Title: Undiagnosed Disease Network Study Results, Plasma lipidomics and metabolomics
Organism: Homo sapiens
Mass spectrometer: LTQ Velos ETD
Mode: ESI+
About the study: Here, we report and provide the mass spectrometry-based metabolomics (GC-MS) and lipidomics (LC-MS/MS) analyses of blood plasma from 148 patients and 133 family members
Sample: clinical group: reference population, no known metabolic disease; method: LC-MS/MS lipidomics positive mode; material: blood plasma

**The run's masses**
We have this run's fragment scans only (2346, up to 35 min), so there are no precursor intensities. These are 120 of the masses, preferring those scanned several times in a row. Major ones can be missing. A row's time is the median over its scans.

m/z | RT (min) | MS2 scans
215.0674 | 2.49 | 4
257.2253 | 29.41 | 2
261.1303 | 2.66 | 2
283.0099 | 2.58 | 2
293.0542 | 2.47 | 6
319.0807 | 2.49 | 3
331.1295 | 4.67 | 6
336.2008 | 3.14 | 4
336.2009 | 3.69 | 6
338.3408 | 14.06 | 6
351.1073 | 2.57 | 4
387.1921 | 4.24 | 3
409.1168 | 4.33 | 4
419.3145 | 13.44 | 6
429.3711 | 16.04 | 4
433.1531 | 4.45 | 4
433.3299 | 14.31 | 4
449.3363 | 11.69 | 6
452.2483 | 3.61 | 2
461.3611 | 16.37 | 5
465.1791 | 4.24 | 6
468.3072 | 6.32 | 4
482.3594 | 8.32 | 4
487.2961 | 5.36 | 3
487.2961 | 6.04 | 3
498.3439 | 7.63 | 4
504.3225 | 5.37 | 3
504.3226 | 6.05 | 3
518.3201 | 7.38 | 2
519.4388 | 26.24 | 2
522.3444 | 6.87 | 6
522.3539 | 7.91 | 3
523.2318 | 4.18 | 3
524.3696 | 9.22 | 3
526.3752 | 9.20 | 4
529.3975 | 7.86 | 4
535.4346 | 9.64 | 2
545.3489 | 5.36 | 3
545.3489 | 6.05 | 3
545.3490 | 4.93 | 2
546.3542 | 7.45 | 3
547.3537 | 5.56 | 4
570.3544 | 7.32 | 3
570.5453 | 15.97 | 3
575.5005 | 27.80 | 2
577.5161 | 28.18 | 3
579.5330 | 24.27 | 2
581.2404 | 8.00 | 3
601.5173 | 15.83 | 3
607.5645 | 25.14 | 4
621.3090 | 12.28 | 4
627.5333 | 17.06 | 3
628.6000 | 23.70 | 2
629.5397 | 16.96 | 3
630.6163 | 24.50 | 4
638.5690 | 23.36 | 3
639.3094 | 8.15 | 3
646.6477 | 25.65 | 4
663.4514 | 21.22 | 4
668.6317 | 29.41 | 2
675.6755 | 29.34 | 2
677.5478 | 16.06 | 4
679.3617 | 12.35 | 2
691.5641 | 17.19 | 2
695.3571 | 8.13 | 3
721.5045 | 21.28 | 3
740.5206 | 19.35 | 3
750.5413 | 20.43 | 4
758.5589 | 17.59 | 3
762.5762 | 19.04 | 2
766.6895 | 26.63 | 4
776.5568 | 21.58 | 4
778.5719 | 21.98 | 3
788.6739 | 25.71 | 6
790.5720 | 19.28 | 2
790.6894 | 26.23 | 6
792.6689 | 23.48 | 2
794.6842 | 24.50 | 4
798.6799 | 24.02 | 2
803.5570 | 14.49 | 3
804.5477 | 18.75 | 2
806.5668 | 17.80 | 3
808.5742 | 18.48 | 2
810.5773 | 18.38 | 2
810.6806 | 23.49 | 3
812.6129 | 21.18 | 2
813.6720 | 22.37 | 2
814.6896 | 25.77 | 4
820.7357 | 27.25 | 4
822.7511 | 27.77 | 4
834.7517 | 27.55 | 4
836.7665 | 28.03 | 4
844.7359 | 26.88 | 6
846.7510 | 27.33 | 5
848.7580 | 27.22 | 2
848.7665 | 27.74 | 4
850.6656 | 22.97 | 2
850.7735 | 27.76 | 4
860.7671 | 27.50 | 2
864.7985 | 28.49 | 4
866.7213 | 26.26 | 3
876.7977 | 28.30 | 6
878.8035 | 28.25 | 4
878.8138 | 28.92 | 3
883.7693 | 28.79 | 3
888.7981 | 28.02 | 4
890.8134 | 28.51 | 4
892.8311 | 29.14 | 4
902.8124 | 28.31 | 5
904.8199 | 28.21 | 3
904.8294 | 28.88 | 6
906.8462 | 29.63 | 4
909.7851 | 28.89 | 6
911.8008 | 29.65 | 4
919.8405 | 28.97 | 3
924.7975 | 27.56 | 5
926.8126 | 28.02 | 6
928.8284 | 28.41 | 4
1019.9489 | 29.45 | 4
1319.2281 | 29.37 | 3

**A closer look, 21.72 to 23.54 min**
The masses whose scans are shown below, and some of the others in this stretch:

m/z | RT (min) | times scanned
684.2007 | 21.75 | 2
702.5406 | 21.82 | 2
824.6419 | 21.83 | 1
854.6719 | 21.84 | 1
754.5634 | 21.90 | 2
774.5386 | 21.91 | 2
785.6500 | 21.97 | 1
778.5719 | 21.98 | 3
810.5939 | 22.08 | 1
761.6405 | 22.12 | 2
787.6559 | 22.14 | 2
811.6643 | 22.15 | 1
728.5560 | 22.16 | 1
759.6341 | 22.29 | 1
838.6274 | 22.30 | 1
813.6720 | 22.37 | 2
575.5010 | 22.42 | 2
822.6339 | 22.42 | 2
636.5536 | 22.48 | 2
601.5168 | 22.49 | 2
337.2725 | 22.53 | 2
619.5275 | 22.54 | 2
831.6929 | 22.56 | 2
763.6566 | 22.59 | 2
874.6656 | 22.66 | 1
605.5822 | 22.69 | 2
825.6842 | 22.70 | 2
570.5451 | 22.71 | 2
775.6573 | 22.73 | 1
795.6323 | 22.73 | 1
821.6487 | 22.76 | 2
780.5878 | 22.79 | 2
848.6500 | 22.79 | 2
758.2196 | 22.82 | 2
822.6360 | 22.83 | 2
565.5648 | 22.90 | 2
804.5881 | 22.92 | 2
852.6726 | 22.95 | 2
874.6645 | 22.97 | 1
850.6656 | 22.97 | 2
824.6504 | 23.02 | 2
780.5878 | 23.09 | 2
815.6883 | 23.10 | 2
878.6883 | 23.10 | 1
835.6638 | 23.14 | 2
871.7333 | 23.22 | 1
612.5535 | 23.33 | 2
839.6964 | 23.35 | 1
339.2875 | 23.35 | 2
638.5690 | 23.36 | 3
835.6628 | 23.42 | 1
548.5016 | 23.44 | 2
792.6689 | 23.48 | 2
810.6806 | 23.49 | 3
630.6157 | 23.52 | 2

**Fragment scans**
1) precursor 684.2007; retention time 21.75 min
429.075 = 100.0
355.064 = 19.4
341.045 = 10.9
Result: Reads as siloxane background ion. This scan alone may not settle the call.

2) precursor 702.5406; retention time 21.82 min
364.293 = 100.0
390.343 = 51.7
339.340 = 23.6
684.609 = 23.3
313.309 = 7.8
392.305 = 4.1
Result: Tentative composition C39H77NO7P+. This scan alone may not settle the call. Much of the strong signal is not assigned to this ion.

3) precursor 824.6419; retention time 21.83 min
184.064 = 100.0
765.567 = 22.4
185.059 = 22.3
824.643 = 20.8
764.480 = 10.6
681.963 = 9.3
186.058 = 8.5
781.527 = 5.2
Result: Tentative composition C48H89NO7P+. What was isolated is the M+2 isotope of that ion.

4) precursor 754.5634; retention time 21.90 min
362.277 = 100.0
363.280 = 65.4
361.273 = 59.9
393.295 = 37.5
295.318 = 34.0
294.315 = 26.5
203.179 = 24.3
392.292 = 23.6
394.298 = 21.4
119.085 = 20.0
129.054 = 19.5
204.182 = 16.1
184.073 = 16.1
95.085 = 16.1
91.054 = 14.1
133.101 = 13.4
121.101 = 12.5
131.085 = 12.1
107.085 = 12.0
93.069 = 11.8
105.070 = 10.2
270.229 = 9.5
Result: Fragments with one fitting formula: 133.101 C10H13+, 131.085 C10H11+, 129.054 C6H9O3+, 121.101 C9H13+, 119.085 C9H11+, 107.085 C8H11+, 105.070 C8H9+, 95.085 C7H11+, 93.069 C7H9+, 91.054 C7H7+.

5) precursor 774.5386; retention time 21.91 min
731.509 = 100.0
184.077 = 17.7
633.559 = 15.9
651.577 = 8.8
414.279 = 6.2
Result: Tentative composition C43H78NNaO7P+. This scan alone may not settle the call. Much of the strong signal is not assigned to this ion.

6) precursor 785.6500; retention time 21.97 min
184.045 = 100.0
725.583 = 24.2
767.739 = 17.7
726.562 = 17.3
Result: Tentative composition C45H90N2O6P+.

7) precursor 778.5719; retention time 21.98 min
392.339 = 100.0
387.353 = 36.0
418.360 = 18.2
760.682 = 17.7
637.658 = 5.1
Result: Tentative composition C45H81NO7P+. This scan alone may not settle the call.

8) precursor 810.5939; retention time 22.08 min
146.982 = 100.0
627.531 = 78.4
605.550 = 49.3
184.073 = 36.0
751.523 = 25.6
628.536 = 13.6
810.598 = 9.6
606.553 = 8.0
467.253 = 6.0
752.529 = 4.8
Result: Tentative composition C44H86NNaO8P+. This scan alone may not settle the call.
Annotated peaks: 810.598 precursor; 751.523 C41H77NaO8P+ (loss of C3H9N); 605.550 C39H73O4+; 467.253 C23H41NaO6P+; 146.982 C2H5NaO4P+

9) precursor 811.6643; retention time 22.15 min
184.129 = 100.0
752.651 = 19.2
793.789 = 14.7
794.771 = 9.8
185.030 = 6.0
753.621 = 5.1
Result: Tentative composition C47H92N2O6P+. This scan alone may not settle the call. Much of the strong signal is not assigned to this ion.

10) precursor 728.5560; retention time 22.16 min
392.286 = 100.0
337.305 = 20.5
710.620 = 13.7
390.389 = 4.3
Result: Tentative composition C41H79NO7P+. This scan alone may not settle the call.

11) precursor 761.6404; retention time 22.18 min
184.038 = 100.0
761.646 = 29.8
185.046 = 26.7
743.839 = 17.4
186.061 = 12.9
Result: Tentative composition C43H88N2O6P+. What was isolated is the M+2 isotope of that ion.

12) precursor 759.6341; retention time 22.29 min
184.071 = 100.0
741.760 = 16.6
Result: Ion formula C43H88N2O6P+; adduct and structure open. This scan alone may not settle the call. Much of the strong signal is not assigned to this ion.

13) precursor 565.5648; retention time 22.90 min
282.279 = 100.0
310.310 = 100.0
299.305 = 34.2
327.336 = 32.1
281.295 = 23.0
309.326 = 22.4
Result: Likely N-[2-(hexadecanoylamino)ethyl]octadecanamide, CCCCCCCCCCCCCCCCCC(=O)NCCNC(=O)CCCCCCCCCCCCCCC or a close isomer (C36H72N2O2, [M+H]+).
Annotated peaks: 327.336 C20H43N2O+; 310.310 C20H40NO+; 309.326 C20H41N2+; 299.305 C18H39N2O+; 282.279 C18H36NO+; 281.295 C18H37N2+

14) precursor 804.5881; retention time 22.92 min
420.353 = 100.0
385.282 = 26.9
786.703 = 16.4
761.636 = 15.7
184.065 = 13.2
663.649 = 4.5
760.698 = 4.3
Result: Ion formula C47H83NO7P+; adduct and structure open. This scan alone may not settle the call.

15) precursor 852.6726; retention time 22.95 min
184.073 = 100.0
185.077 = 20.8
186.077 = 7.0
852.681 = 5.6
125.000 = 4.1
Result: Likely the lipid PC O-42:5 (C50H92NO7P, [M+H]+). What was isolated is the M+2 isotope of that ion.

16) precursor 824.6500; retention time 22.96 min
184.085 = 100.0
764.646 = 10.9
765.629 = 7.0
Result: A weak lead: PC 40:2, C48H92NO8P, [M+H-H2O]+.

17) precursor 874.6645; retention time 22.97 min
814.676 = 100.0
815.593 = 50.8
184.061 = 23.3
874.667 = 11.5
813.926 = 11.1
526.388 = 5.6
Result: Tentative composition C52H93NO7P+. This scan alone may not settle the call.

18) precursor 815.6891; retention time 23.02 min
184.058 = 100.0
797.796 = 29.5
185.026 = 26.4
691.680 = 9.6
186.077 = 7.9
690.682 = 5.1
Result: Tentative composition C47H94N2O6P+. What was isolated is the M+2 isotope of that ion.

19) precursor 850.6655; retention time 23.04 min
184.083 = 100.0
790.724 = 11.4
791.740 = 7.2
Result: Tentative composition C50H93NO7P+. This scan alone may not settle the call.

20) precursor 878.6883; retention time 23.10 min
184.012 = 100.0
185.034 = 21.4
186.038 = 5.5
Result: Tentative composition C52H95NO7P+. What was isolated is the M+2 isotope of that ion.

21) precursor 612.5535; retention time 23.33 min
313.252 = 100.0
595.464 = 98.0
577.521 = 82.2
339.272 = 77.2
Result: Tentative composition C37H74NO5+.

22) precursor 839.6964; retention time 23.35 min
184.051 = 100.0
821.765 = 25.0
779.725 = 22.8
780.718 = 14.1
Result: Likely the lipid SM 44:3;O2 (C49H95N2O6P, [M+H]+). This scan alone may not settle the call.

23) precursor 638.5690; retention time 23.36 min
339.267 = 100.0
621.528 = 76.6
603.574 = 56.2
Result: Tentative composition C39H76NO5+.

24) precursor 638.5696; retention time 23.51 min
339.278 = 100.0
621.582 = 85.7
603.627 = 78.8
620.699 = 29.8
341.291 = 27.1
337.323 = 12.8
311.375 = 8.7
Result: Ion formula C39H76NO5+; adduct and structure open. This scan alone may not settle the call. Much of the strong signal is not assigned to this ion.

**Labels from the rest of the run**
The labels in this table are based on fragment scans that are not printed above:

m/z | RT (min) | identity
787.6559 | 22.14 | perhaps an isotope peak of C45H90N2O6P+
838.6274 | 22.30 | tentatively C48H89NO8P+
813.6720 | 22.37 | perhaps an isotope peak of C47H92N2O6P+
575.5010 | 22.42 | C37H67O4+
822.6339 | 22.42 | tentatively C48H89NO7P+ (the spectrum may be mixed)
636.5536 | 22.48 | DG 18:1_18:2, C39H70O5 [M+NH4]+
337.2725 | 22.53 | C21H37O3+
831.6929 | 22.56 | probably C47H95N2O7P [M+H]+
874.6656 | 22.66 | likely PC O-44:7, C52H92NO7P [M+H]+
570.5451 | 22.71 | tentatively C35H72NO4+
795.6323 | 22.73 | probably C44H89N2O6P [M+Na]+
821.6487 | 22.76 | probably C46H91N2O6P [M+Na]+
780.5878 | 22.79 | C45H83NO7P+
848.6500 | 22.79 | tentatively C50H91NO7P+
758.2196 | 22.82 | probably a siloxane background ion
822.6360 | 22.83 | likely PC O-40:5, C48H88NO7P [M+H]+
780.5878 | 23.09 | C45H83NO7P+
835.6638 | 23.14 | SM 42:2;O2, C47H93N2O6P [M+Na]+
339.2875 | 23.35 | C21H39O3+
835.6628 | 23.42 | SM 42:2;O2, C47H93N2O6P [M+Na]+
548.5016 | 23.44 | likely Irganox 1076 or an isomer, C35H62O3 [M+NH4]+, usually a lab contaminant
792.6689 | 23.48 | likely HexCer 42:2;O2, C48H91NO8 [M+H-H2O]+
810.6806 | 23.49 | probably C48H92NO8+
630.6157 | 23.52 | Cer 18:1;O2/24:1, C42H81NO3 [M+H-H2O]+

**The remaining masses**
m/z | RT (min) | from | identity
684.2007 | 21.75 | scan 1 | probably a siloxane background ion
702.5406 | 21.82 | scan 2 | tentatively C39H77NO7P+ (the spectrum may be mixed)
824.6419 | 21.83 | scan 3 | perhaps an isotope peak of C48H89NO7P+
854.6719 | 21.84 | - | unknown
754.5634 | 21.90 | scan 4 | unknown
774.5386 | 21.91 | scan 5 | tentatively C43H78NNaO7P+ (the spectrum may be mixed)
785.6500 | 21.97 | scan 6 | tentatively C45H90N2O6P+
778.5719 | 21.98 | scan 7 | tentatively C45H81NO7P+
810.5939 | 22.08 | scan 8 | tentatively C44H86NNaO8P+
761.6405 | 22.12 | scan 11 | perhaps an isotope peak of C43H88N2O6P+
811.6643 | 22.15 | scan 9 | tentatively C47H92N2O6P+ (the spectrum may be mixed)
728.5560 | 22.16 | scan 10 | tentatively C41H79NO7P+
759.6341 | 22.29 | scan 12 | probably C43H88N2O6P+ (the spectrum may be mixed)
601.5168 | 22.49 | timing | probably [M+H-H2O]+ of the molecule that gives 636.5536 (DG 18:1_18:2)
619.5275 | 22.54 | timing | probably [M+H]+ of the molecule that gives 636.5536 (DG 18:1_18:2)
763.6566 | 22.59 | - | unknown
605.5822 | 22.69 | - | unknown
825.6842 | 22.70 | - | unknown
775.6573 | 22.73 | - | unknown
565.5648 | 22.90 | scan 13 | likely N-[2-(hexadecanoylamino)ethyl]octadecanamide or an isomer, C36H72N2O2 [M+H]+, usually a lab contaminant
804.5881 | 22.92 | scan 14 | probably C47H83NO7P+
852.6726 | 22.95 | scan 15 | perhaps an isotope peak of C50H93NO7P+
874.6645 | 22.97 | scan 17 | tentatively C52H93NO7P+
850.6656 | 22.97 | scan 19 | tentatively C50H93NO7P+
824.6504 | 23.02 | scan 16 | tentatively PC 40:2, C48H92NO8P [M+H-H2O]+
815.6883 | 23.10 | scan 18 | perhaps an isotope peak of C47H94N2O6P+
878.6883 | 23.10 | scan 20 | perhaps an isotope peak of C52H95NO7P+
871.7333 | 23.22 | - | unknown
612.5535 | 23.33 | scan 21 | tentatively C37H74NO5+
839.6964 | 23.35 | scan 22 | likely SM 44:3;O2, C49H95N2O6P [M+H]+
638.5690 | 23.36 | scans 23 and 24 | tentatively C39H76NO5+

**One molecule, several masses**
- At 22.48 min, 3 masses probably come from one molecule, DG 18:1_18:2 (C39H70O5): 636.5536 [M+NH4]+, 619.5275 [M+H]+ and 601.5168 [M+H-H2O]+.